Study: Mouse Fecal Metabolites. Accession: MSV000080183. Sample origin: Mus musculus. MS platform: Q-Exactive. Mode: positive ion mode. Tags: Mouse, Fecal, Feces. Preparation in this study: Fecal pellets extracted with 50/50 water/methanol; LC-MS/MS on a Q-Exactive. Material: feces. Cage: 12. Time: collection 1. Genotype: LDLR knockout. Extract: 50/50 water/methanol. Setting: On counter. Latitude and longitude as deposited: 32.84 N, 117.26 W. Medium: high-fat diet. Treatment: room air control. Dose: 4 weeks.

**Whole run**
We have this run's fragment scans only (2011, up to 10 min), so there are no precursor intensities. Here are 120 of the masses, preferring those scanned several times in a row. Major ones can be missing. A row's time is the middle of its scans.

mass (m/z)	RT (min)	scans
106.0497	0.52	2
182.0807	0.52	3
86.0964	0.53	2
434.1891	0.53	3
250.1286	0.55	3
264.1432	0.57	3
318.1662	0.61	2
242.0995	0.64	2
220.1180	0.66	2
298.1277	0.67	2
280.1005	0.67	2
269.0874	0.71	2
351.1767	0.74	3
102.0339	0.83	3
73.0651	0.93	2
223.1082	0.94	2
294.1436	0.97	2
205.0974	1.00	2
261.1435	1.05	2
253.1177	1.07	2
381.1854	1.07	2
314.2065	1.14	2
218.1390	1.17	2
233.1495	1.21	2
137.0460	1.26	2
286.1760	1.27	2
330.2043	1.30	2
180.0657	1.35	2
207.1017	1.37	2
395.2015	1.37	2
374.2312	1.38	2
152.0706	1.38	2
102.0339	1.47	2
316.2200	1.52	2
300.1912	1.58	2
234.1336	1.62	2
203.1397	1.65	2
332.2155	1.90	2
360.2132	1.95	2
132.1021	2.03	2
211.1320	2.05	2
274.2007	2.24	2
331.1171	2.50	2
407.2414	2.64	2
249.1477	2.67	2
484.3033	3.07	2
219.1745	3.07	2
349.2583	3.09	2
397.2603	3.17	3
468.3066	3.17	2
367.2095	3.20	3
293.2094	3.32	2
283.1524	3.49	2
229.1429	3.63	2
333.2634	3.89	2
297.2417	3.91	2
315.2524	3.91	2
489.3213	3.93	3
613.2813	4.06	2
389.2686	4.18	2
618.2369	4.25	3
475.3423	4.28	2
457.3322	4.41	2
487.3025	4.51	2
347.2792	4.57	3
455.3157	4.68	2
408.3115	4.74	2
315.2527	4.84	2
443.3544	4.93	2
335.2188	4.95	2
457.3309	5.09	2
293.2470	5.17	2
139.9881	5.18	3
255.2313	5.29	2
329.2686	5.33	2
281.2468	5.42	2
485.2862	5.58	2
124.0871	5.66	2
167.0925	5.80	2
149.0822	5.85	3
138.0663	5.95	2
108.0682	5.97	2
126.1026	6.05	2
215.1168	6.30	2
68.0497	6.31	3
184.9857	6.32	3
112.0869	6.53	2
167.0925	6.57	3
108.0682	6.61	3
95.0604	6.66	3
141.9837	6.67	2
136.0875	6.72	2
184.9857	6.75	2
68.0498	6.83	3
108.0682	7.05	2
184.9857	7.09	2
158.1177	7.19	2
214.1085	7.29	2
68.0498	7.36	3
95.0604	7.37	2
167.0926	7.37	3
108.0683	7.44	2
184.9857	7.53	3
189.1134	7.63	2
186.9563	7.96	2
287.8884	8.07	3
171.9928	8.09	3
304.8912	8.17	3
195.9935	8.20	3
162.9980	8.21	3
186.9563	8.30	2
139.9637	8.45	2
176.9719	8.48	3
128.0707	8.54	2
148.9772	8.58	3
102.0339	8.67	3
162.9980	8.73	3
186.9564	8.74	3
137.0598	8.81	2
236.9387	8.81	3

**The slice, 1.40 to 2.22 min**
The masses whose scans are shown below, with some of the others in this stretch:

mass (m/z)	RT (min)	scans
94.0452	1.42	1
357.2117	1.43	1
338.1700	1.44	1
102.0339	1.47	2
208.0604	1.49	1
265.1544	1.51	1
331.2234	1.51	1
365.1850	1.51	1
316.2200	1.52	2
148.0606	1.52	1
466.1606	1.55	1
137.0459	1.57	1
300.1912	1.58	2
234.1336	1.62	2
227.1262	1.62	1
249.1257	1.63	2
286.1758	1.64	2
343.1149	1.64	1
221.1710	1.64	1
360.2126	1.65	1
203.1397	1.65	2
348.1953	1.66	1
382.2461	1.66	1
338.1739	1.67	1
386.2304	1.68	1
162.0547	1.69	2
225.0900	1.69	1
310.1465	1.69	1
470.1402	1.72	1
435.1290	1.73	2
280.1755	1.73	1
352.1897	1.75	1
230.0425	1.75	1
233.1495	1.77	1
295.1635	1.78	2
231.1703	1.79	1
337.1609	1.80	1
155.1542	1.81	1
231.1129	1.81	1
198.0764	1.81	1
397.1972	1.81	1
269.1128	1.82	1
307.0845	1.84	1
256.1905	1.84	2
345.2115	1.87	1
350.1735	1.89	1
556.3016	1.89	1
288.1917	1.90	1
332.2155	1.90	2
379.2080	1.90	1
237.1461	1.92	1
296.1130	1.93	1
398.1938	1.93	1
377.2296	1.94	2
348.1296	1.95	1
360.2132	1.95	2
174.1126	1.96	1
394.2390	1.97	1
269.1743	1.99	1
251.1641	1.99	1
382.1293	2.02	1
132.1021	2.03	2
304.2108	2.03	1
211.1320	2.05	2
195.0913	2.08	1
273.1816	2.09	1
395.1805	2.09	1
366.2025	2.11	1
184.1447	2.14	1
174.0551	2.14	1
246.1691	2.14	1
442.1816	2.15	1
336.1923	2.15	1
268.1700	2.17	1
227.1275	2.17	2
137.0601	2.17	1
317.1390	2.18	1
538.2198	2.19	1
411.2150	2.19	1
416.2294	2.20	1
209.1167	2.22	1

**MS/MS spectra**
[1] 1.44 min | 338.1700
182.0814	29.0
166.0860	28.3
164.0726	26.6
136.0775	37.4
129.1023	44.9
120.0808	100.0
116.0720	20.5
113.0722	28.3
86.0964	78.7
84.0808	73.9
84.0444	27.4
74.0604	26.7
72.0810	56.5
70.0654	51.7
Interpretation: Likely formula C16H23N3O5 ([M+H]+, ion C16H24N3O5+). (p = 0.99).
Peaks: 70.0654: C4H8N+; 72.0810: C4H10N+; 74.0604: C3H8NO+; 84.0444: C4H6NO+; 84.0808: C5H10N+; 86.0964: C5H12N+; 113.0722: C5H9N2O+; 120.0808: C8H10N+; 129.1023: C6H13N2O+; 166.0860: C9H12NO2+ (C7H12N2O3 lost); 182.0814: C9H12NO3+ (C7H12N2O2 lost)

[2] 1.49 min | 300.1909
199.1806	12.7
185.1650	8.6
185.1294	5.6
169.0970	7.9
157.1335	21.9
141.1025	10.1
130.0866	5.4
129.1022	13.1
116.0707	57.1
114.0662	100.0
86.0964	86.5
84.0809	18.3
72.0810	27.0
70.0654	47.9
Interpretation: Likely formula C14H25N3O4 ([M+H]+, ion C14H26N3O4+). (p = 0.99).
Structure candidates for C14H25N3O4 [M+H]+, most likely first: Ala-Ile-Pro, CCC(C)C(NC(=O)C(C)N)C(=O)N1CCCC1C(=O)O 14%; other 86%
Peaks: 70.0654: C4H8N+; 72.0810: C4H10N+; 84.0809: C5H10N+; 86.0964: C5H12N+; 114.0662: C4H8N3O+ (C10H18O3 lost); 116.0707: C5H10NO2+ (C9H16N2O2 lost); 129.1022: C6H13N2O+ (C8H13NO3 lost); 130.0866: C6H12NO2+ (C8H14N2O2 lost); 141.1025: C7H13N2O+ (C7H13NO3 lost); 157.1335: C8H17N2O+ (C6H9NO3 lost); 169.0970: C8H13N2O2+ (C6H13NO2 lost); 185.1294: C9H17N2O2+ (C5H9NO2 lost); 185.1650: C10H21N2O+ (C4H5NO3 lost); 199.1806: C11H23N2O+ (C3H3NO3 lost)

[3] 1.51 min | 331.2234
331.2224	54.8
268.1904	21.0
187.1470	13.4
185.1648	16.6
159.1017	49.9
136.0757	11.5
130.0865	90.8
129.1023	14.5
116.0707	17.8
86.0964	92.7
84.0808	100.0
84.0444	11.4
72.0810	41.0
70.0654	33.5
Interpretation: Best ion formula, uncertain: C16H31N2O5+. (p = 0.71).
Peaks: 70.0654: C4H8N+; 72.0810: C4H10N+; 84.0444: C4H6NO+; 84.0808: C5H10N+; 86.0964: C5H12N+; 116.0707: C5H10NO2+; 129.1023: C6H13N2O+; 130.0865: C6H12NO2+; 136.0757: C8H10NO+; 159.1017: C8H15O3+ (C8H16N2O2 lost); 185.1648: C10H21N2O+ (C6H10O4 lost); 187.1470: C14H19+; 268.1904: C15H26NO3+ (CH5NO2 lost); 331.2224: C16H31N2O5+ precursor

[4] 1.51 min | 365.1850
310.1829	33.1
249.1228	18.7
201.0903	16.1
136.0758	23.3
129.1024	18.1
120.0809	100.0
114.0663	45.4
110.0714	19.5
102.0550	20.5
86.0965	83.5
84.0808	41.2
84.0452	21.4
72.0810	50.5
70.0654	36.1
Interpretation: Low-mass fragments fit 120.0809 C8H10N+, 102.0550 C4H8NO2+, 86.0965 C5H12N+, 84.0808 C5H10N+, 84.0452 C4H6NO+, 72.0810 C4H10N+, 70.0654 C4H8N+. Often a marker: 120.0809 (phenylalanine immonium), 86.0965 (leucine or isoleucine immonium), 84.0808 (lysine or pipecolate immonium); isomers are possible.

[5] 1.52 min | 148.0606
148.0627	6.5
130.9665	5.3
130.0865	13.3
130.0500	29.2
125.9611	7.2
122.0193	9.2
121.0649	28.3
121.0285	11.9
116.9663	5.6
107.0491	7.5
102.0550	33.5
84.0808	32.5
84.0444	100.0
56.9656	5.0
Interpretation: glutamic acid, NC(CCC(=O)O)C(=O)O; C5H9NO4, [M+H]+. No standard was run. (p = 0.93). Class: Carboxylic acids and derivatives.
Structure candidates for C5H9NO4 [M+H]+, most likely first: glutamic acid, NC(CCC(=O)O)C(=O)O 93%; other 7%
Peaks: 84.0444: C4H6NO+ (CH2O2 + H2O lost); 102.0550: C4H8NO2+ (CH2O2 lost); 130.0500: C5H8NO3+ (H2O lost)

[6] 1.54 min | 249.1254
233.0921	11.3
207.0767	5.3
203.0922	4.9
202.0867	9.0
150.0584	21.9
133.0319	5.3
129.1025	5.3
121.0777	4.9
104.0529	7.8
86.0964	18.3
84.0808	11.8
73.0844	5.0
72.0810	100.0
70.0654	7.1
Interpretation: Ion formula C10H21N2O3S+; adduct and structure open. (p = 1.00). Class: Carboxylic acids and derivatives.
Peaks: 70.0654: C4H8N+ (C6H13NO3S lost); 72.0810: C4H10N+ (C6H11NO3S lost); 84.0808: C5H10N+ (C5H11NO3S lost); 86.0964: C5H12N+ (C5H9NO3S lost); 104.0529: C4H10NS+ (C6H11NO3 lost); 129.1025: C6H13N2O+ (C4H8O2S lost); 133.0319: C5H9O2S+ (C5H12N2O lost); 150.0584: C5H12NO2S+ (C5H9NO lost)

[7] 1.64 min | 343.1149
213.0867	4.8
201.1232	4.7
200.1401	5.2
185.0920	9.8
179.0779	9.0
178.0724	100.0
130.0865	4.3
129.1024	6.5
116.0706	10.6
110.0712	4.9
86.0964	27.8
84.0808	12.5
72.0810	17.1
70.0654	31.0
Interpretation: Low-mass fragments fit 116.0706 C5H10NO2+, 86.0964 C5H12N+, 84.0808 C5H10N+, 72.0810 C4H10N+, 70.0654 C4H8N+. Often a marker: 86.0964 (leucine or isoleucine immonium), 70.0654 (proline immonium); isomers are possible. Ranked ion formulas (unconfirmed): C14H19N2O8+ 0.12.

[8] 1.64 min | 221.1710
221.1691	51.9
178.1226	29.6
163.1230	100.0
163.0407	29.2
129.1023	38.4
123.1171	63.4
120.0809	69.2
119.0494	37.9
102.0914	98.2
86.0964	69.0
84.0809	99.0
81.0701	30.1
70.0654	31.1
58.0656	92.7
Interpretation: No annotation.

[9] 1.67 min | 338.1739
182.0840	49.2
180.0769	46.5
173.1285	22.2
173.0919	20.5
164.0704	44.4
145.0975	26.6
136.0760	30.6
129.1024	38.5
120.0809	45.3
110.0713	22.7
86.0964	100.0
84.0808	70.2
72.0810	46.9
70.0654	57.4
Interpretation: Likely formula C16H23N3O5 ([M+H]+, ion C16H24N3O5+). (p = 0.90).
Peaks: 70.0654: C4H8N+; 72.0810: C4H10N+; 84.0808: C5H10N+; 86.0964: C5H12N+; 110.0713: C5H8N3+; 120.0809: C8H10N+; 129.1024: C6H13N2O+; 136.0760: C8H10NO+; 145.0975: C6H13N2O2+ (C10H11NO3 lost); 164.0704: C9H10NO2+ (C7H14N2O3 lost); 173.0919: C7H13N2O3+ (C9H11NO2 lost); 173.1285: C8H17N2O2+ (C8H7NO3 lost); 180.0769: C8H10N3O2+ (C8H14O3 lost); 182.0840: C12H10N2+•

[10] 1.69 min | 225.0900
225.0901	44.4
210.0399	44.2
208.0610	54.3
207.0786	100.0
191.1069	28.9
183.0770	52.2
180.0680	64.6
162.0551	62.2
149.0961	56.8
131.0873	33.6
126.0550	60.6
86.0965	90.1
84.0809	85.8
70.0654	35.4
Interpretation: Mass differences fit H2O to 207.0786, CH3NO to 180.0680. Low-mass fragments fit 86.0965 C5H12N+, 84.0809 C5H10N+, 70.0654 C4H8N+. Often a marker: 86.0965 (leucine or isoleucine immonium), 84.0809 (lysine or pipecolate immonium), 70.0654 (proline immonium); isomers are possible. Ranked ion formulas (unconfirmed): C7H17N2O4S+ 0.47.

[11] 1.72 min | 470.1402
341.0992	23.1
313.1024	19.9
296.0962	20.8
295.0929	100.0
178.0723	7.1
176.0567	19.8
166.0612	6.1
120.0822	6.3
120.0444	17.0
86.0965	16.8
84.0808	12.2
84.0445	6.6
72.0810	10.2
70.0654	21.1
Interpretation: Likely formula C20H19N7O7 ([M+H]+, ion C20H20N7O7+). (p = 0.96). Class: Carboxylic acids and derivatives.
Structure candidates for C20H19N7O7 [M+H]+, most likely first: N=c1nc(O)c2nc(CN(C=O)c3ccc(C(=O)NC(CCC(=O)O)C(=O)O)cc3)cnc2[nH]1 45%; other 55%
Peaks: 70.0654: C4H8N+; 72.0810: C4H10N+; 84.0445: C4H6NO+; 84.0808: C5H10N+; 86.0965: C5H12N+; 120.0444: C7H6NO+; 166.0612: C7H8N3O2+; 341.0992: C15H13N6O4+ (C5H7NO3 lost)

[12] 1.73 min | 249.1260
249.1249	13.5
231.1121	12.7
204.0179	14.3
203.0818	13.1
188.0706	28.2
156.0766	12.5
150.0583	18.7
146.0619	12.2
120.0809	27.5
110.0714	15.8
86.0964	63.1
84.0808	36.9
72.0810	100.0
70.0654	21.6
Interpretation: Likely formula C10H20N2O3S ([M+H]+, ion C10H21N2O3S+). (p = 0.97).
Peaks: 70.0654: C4H8N+ (C6H13NO3S lost); 72.0810: C4H10N+ (C6H11NO3S lost); 84.0808: C5H10N+ (C5H11NO3S lost); 86.0964: C5H12N+ (C5H9NO3S lost); 120.0809: C8H10N+; 150.0583: C5H12NO2S+ (C5H9NO lost); 249.1249: C10H21N2O3S+ precursor

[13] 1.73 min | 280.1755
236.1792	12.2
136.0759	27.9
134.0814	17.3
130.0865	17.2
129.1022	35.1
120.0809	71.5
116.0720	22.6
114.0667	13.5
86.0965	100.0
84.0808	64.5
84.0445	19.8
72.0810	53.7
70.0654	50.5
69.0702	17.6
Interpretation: Best ion formula, uncertain: C12H26NO6+. This ion alone may not settle the call. (p = 0.77).
Peaks: 69.0702: C5H9+; 70.0654: C4H8N+; 72.0810: C4H10N+; 84.0445: C4H6NO+; 84.0808: C5H10N+ (C7H16O6 lost); 86.0965: C5H12N+ (C7H14O6 lost); 120.0809: C8H10N+; 130.0865: C6H12NO2+ (C6H14O4 lost); 134.0814: C5H12NO3+ (C7H14O3 lost); 136.0759: C8H10NO+

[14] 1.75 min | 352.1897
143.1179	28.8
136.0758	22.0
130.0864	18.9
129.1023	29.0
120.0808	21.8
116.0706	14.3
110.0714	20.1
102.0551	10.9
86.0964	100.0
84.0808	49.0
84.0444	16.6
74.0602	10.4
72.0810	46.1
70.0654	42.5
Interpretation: Likely formula C17H25N3O5 ([M+H]+, ion C17H26N3O5+). (p = 0.97).
Structure candidates for C17H25N3O5 [M+H]+, most likely first: Gly-Leu-Tyr, CC(C)CC(NC(=O)CN)C(=O)NC(Cc1ccc(O)cc1)C(=O)O 14%; Gly-Ile-Tyr, CCC(C)C(NC(=O)CN)C(=O)NC(Cc1ccc(O)cc1)C(=O)O 5%; other 81%
Peaks: 70.0654: C4H8N+; 72.0810: C4H10N+; 74.0602: C3H8NO+; 84.0444: C4H6NO+; 84.0808: C5H10N+; 86.0964: C5H12N+; 102.0551: C4H8NO2+; 110.0714: C5H8N3+; 116.0706: C5H10NO2+; 120.0808: C8H10N+; 129.1023: C6H13N2O+; 130.0864: C6H12NO2+; 136.0758: C8H10NO+; 143.1179: C7H15N2O+

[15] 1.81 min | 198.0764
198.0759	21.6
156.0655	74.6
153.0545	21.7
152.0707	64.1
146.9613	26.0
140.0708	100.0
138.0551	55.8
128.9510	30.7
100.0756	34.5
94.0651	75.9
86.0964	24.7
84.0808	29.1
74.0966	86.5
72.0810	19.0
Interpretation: Likely formula C9H11NO4 ([M+H]+, ion C9H12NO4+). (p = 0.75).
Peaks: 84.0808: C5H10N+ (C4H2O4 lost); 94.0651: C6H8N+ (C3H4O4 lost); 100.0756: C5H10NO+ (C4H2O3 lost); 138.0551: C7H8NO2+ (C2H4O2 lost); 140.0708: C7H10NO2+ (C2H2O2 lost); 152.0707: C8H10NO2+ (CH2O2 lost); 153.0545: C8H9O3+ (CH3NO lost); 156.0655: C7H10NO3+ (C2H2O lost); 198.0759: C9H12NO4+ precursor

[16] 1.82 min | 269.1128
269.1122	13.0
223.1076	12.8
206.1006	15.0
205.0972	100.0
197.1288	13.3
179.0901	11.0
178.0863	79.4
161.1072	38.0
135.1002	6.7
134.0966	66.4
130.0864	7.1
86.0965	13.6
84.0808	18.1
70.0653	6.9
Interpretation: Likely formula C12H16N2O5 ([M+H]+, ion C12H17N2O5+). (p = 0.98). Class: Carboxylic acids and derivatives.
Structure candidates for C12H16N2O5 [M+H]+, most likely first: NC(CCCCn1c(C=O)ccc1C(=O)O)C(=O)O (in silico) 18%; other 82%
Peaks: 70.0653: C4H8N+ (C8H9NO5 lost); 84.0808: C5H10N+ (C7H7NO5 lost); 86.0965: C5H12N+ (C7H5NO5 lost); 130.0864: C6H12NO2+ (C6H5NO3 lost); 134.0966: C9H12N+ (C3H5NO5 lost); 161.1072: C10H13N2+ (C2H4O5 lost); 178.0863: C10H12NO2+ (C2H5NO3 lost); 197.1288: C10H17N2O2+ (C2O3 lost); 205.0972: C11H13N2O2+ (CH2O2 + H2O lost); 223.1076: C11H15N2O3+ (CH2O2 lost); 269.1122: C12H17N2O5+ precursor

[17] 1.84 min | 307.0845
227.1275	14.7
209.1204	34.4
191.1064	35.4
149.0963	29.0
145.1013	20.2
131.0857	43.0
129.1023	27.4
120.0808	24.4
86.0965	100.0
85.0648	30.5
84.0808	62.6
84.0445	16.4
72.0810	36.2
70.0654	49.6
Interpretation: Mass differences fit SO3 to 227.1275. Low-mass fragments fit 145.1013 C11H13+, 131.0857 C10H11+, 120.0808 C8H10N+, 86.0965 C5H12N+, 84.0808 C5H10N+, 84.0445 C4H6NO+, 72.0810 C4H10N+, 70.0654 C4H8N+. Often a marker: 120.0808 (phenylalanine immonium), 86.0965 (leucine or isoleucine immonium), 84.0808 (lysine or pipecolate immonium); isomers are possible. Ranked ion formulas (unconfirmed): C15H16ClN2O3+ 0.25.

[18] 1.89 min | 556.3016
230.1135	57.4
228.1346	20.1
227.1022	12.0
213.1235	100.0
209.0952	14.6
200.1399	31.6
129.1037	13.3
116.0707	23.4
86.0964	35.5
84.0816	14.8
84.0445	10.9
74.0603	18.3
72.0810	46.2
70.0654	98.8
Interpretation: Best ion formula, uncertain: C25H42N5O9+. This ion alone may not settle the call. (p = 0.58).
Peaks: 70.0654: C4H8N+; 72.0810: C4H10N+; 74.0603: C3H8NO+; 84.0445: C4H6NO+; 84.0816: C5H10N+; 86.0964: C5H12N+; 116.0707: C5H10NO2+; 200.1399: C9H18N3O2+; 209.0952: C15H13O+; 213.1235: C10H17N2O3+; 227.1022: C10H15N2O4+; 228.1346: C10H18N3O3+; 230.1135: C9H16N3O4+

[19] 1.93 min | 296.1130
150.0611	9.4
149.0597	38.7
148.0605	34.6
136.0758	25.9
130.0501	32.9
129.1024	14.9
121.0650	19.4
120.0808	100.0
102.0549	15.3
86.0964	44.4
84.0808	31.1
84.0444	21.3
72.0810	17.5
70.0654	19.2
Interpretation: Likely formula C14H17NO6 ([M+H]+, ion C14H18NO6+). (p = 0.97). Class: Carboxylic acids and derivatives.
Structure candidates for C14H17NO6 [M+H]+, most likely first: 2-[3-(2-hydroxyphenyl)propanoylamino]pentanedioic acid, O=C(O)CCC(NC(=O)CCc1ccccc1O)C(=O)O 24%; 2-[3-(3-hydroxyphenyl)propanoylamino]pentanedioic acid, O=C(O)CCC(NC(=O)CCc1cccc(O)c1)C(=O)O 9%; 2-[3-(4-hydroxyphenyl)propanoylamino]pentanedioic acid, O=C(O)CCC(NC(=O)CCc1ccc(O)cc1)C(=O)O (in silico) 4%; 2-(3-phenoxypropanoylamino)pentanedioic acid, O=C(O)CCC(NC(=O)CCOc1ccccc1)C(=O)O 3%; other 60%
Peaks: 70.0654: C4H8N+; 72.0810: C4H10N+; 84.0444: C4H6NO+; 84.0808: C5H10N+; 86.0964: C5H12N+; 102.0549: C4H8NO2+ (C10H10O4 lost); 120.0808: C8H10N+ (C6H8O6 lost); 121.0650: C8H9O+ (C6H9NO5 lost); 130.0501: C5H8NO3+ (C9H10O3 lost); 136.0758: C8H10NO+ (C6H8O5 lost); 148.0605: C5H10NO4+ (C9H8O2 lost); 149.0597: C9H9O2+ (C5H9NO4 lost)

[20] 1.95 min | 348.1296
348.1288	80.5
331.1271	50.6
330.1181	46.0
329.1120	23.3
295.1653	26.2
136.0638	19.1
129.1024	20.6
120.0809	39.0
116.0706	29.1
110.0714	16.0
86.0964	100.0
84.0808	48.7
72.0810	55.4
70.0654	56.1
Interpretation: Mass differences fit H2O to 330.1181. Low-mass fragments fit 120.0809 C8H10N+, 116.0706 C5H10NO2+, 86.0964 C5H12N+, 84.0808 C5H10N+, 72.0810 C4H10N+, 70.0654 C4H8N+. Often a marker: 120.0809 (phenylalanine immonium), 86.0964 (leucine or isoleucine immonium), 84.0808 (lysine or pipecolate immonium); isomers are possible.

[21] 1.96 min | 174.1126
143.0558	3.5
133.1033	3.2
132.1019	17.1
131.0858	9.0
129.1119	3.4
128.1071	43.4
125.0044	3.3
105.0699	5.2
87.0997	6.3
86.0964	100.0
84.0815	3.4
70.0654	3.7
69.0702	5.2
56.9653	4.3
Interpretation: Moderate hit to N-acetyl-l-leucine, CC(=O)NC(CC(C)C)C(=O)O; C8H15NO3 as [M+H]+. The formula is firmer than the structure. Could also be N-Acetyl-D-allo-isoleucine (CCC(C)C(NC(C)=O)C(=O)O).
Peaks: 86.0964: C5H12N+ (C3H4O3 lost); 128.1071: C7H14NO+ (CH2O2 lost); 132.1019: C6H14NO2+ (C2H2O lost)

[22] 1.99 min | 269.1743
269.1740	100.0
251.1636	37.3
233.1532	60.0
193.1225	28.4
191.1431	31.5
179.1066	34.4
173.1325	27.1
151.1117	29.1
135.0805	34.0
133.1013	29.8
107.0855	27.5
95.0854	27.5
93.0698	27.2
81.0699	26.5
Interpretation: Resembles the [M+H-H2O]+ spectrum of Dihydroartemisinin (CC1CCC2C(C)C(O)OC3OC4(C)CCC1C32OO4, m/z 267.1591); the precursor differs by +H2. Ion formula C15H25O4+. The scaffold is a hypothesis.
Peaks: 81.0699: C6H9+ (C9H16O4 lost); 93.0698: C7H9+ (C8H16O4 lost); 95.0854: C7H11+ (C8H14O4 lost); 107.0855: C8H11+ (C7H14O4 lost); 133.1013: C10H13+ (C5H12O4 lost); 135.0805: C9H11O+ (C6H14O3 lost); 151.1117: C10H15O+ (C5H10O3 lost); 173.1325: C13H17+; 191.1431: C13H19O+ (C2H6O3 lost); 193.1225: C12H17O2+ (C3H8O2 lost); 233.1532: C15H21O2+ (2 H2O lost); 251.1636: C15H23O3+ (H2O lost); 269.1740: C15H25O4+ precursor

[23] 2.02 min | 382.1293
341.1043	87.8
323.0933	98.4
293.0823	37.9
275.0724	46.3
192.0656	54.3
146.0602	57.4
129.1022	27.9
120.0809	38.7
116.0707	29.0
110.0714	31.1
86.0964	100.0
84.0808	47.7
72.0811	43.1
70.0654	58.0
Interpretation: Low-mass fragments fit 120.0809 C8H10N+, 116.0707 C5H10NO2+, 86.0964 C5H12N+, 84.0808 C5H10N+, 72.0811 C4H10N+, 70.0654 C4H8N+. Often a marker: 120.0809 (phenylalanine immonium), 86.0964 (leucine or isoleucine immonium), 84.0808 (lysine or pipecolate immonium); isomers are possible.

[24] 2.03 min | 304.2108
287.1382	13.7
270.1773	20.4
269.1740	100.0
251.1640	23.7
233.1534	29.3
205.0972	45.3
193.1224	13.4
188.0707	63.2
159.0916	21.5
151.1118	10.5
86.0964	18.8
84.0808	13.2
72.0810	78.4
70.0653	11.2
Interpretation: Ion formula C15H30NO5+; adduct and structure open. A better scan would help confirm this. (p = 0.93).
Peaks: 151.1118: C10H15O+; 193.1224: C12H17O2+; 233.1534: C15H21O2+; 251.1640: C15H23O3+ (2 H2O + NH3 lost); 269.1740: C15H25O4+ (H2O + NH3 lost)

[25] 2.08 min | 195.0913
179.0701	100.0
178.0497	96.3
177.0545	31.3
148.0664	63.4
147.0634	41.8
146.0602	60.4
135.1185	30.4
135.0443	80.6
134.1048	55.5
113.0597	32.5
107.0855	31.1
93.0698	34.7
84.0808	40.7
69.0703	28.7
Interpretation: Low-mass fragments fit 84.0808 C5H10N+, 69.0703 C5H9+. Often a marker: 84.0808 (lysine or pipecolate immonium); isomers are possible.

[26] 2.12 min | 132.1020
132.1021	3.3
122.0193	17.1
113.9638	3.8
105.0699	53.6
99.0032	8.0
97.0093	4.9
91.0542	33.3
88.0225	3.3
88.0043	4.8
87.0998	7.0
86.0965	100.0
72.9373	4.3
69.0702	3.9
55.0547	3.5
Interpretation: Likely formula C6H13NO2 ([M+H]+, ion C6H14NO2+). Some main peaks are unassigned, so the spectrum may be mixed.

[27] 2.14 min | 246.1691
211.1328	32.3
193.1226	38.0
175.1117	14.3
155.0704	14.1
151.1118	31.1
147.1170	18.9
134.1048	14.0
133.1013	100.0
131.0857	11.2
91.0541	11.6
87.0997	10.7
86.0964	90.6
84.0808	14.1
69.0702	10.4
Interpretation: Ion formula C12H24NO4+; adduct and structure open. (p = 1.00).
Peaks: 69.0702: C5H9+ (C7H15NO4 lost); 91.0541: C7H7+; 131.0857: C10H11+; 133.1013: C10H13+; 147.1170: C11H15+; 151.1118: C10H15O+; 175.1117: C12H15O+; 193.1226: C12H17O2+ (2 H2O + NH3 lost); 211.1328: C12H19O3+ (H2O + NH3 lost)

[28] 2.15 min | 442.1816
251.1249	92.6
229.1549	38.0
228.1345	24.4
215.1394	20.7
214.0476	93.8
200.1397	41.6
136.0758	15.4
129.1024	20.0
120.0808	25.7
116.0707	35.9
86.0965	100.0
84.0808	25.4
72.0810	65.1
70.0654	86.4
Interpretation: Low-mass fragments fit 120.0808 C8H10N+, 116.0707 C5H10NO2+, 86.0965 C5H12N+, 84.0808 C5H10N+, 72.0810 C4H10N+, 70.0654 C4H8N+. Often a marker: 120.0808 (phenylalanine immonium), 86.0965 (leucine or isoleucine immonium), 84.0808 (lysine or pipecolate immonium); isomers are possible. Ranked ion formulas (unconfirmed): C19H28N3O9+ 0.16.

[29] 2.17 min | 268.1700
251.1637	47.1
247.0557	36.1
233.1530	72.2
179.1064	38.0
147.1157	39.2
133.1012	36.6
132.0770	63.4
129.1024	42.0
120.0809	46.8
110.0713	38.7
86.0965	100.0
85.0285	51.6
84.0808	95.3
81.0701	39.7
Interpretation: Low-mass fragments fit 133.1012 C10H13+, 120.0809 C8H10N+, 86.0965 C5H12N+, 84.0808 C5H10N+, 81.0701 C6H9+. Often a marker: 120.0809 (phenylalanine immonium), 86.0965 (leucine or isoleucine immonium), 84.0808 (lysine or pipecolate immonium); isomers are possible.

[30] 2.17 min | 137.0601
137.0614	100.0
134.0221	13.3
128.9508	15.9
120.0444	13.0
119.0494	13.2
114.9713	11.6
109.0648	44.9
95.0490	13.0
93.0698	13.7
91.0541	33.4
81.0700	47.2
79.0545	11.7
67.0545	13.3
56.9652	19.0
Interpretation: Mass differences fit H2O to 119.0494, CO to 109.0648, CO2 to 93.0698, CH2O2 to 91.0541. Low-mass fragments fit 93.0698 C7H9+, 91.0541 C7H7+, 81.0700 C6H9+, 79.0545 C6H7+, 67.0545 C5H7+. Often a marker: 91.0541 (benzyl or tropylium); isomers are possible.

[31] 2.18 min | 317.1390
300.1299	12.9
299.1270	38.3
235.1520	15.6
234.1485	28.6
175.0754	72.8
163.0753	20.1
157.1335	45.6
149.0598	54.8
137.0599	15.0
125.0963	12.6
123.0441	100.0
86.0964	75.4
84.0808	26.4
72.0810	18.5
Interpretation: Low-mass fragments fit 86.0964 C5H12N+, 84.0808 C5H10N+, 72.0810 C4H10N+. Often a marker: 86.0964 (leucine or isoleucine immonium), 84.0808 (lysine or pipecolate immonium); isomers are possible. Ranked ion formulas (unconfirmed): C12H22N4O4P+ 0.09.

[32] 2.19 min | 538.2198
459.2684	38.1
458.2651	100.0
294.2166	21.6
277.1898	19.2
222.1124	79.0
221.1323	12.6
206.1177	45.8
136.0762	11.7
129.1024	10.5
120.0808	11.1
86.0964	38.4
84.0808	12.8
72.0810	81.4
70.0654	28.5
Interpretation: Likely formula C25H35N3O8S ([M+H]+, ion C25H36N3O8S+). (p = 0.92).
Peaks: 70.0654: C4H8N+; 72.0810: C4H10N+; 84.0808: C5H10N+; 86.0964: C5H12N+; 120.0808: C8H10N+; 129.1024: C6H13N2O+; 136.0762: C8H10NO+; 206.1177: C12H16NO2+; 222.1124: C12H16NO3+; 277.1898: C16H25N2O2+; 294.2166: C16H28N3O2+; 458.2651: C25H36N3O5+ (SO3 lost)

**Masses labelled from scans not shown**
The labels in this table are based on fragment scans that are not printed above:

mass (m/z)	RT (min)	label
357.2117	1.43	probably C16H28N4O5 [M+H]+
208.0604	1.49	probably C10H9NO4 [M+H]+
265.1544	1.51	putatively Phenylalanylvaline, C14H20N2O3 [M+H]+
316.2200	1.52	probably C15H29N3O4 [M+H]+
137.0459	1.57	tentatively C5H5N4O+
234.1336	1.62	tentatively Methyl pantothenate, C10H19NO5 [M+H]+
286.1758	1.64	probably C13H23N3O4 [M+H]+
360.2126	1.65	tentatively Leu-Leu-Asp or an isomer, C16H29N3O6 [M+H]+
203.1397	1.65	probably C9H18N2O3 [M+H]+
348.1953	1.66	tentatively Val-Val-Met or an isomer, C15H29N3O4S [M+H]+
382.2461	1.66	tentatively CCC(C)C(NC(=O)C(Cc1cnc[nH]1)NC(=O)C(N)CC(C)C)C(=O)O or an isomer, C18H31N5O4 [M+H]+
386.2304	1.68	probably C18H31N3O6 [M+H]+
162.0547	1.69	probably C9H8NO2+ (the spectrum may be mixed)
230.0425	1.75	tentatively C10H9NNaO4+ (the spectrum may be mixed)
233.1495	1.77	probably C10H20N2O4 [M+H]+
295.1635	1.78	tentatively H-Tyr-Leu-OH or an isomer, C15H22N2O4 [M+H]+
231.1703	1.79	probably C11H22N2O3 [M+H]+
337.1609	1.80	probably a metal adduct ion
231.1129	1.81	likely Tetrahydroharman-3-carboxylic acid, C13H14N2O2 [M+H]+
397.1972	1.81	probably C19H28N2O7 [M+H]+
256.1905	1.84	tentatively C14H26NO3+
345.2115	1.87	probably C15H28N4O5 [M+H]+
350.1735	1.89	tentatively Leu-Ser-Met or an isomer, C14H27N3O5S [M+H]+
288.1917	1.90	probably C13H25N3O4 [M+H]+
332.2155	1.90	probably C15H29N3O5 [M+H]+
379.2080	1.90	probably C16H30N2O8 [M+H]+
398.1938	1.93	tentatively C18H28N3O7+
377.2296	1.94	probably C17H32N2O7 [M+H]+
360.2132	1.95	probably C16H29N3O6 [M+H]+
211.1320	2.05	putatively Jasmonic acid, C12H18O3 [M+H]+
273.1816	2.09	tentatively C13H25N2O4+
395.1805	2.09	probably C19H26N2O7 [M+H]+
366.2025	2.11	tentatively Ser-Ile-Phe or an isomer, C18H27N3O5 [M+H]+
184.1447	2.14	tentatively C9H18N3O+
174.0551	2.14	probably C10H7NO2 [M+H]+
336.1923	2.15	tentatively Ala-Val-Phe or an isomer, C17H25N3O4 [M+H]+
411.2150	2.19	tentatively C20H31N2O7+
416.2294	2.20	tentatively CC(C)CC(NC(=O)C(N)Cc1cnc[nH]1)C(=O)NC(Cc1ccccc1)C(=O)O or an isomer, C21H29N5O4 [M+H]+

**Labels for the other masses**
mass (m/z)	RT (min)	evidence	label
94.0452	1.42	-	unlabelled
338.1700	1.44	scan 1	probably C16H23N3O5 [M+H]+
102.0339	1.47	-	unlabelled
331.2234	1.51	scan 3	tentatively C16H31N2O5+
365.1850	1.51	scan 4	unlabelled
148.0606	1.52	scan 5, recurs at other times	glutamic acid, C5H9NO4 [M+H]+ (perhaps background, or a peak's tail)
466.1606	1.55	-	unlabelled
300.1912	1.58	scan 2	probably C14H25N3O4 [M+H]+
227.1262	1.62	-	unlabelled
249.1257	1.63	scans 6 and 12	probably C10H20N2O3S [M+H]+
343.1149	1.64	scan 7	unlabelled
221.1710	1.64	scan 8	unlabelled
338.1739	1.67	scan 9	probably C16H23N3O5 [M+H]+
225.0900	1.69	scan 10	unlabelled
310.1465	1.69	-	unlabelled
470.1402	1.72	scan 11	probably C20H19N7O7 [M+H]+
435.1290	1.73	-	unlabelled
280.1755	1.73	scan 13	tentatively C12H26NO6+
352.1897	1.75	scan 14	probably C17H25N3O5 [M+H]+
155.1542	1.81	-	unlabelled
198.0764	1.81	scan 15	probably C9H11NO4 [M+H]+
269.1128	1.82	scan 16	probably C12H16N2O5 [M+H]+
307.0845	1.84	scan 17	unlabelled
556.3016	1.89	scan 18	tentatively C25H42N5O9+
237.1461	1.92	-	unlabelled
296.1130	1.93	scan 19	probably C14H17NO6 [M+H]+
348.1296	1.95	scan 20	unlabelled
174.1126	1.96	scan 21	tentatively N-acetyl-l-leucine or an isomer, C8H15NO3 [M+H]+
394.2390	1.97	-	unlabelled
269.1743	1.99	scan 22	C15H25O4+
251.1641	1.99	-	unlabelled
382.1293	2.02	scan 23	unlabelled
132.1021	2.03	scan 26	probably C6H13NO2 [M+H]+ (the spectrum may be mixed)
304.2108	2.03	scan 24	probably C15H30NO5+
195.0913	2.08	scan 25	unlabelled
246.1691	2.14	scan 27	C12H24NO4+
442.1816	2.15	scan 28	unlabelled
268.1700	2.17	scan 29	unlabelled
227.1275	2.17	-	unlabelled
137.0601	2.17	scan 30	unlabelled
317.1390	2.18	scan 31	unlabelled
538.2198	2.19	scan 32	probably C25H35N3O8S [M+H]+
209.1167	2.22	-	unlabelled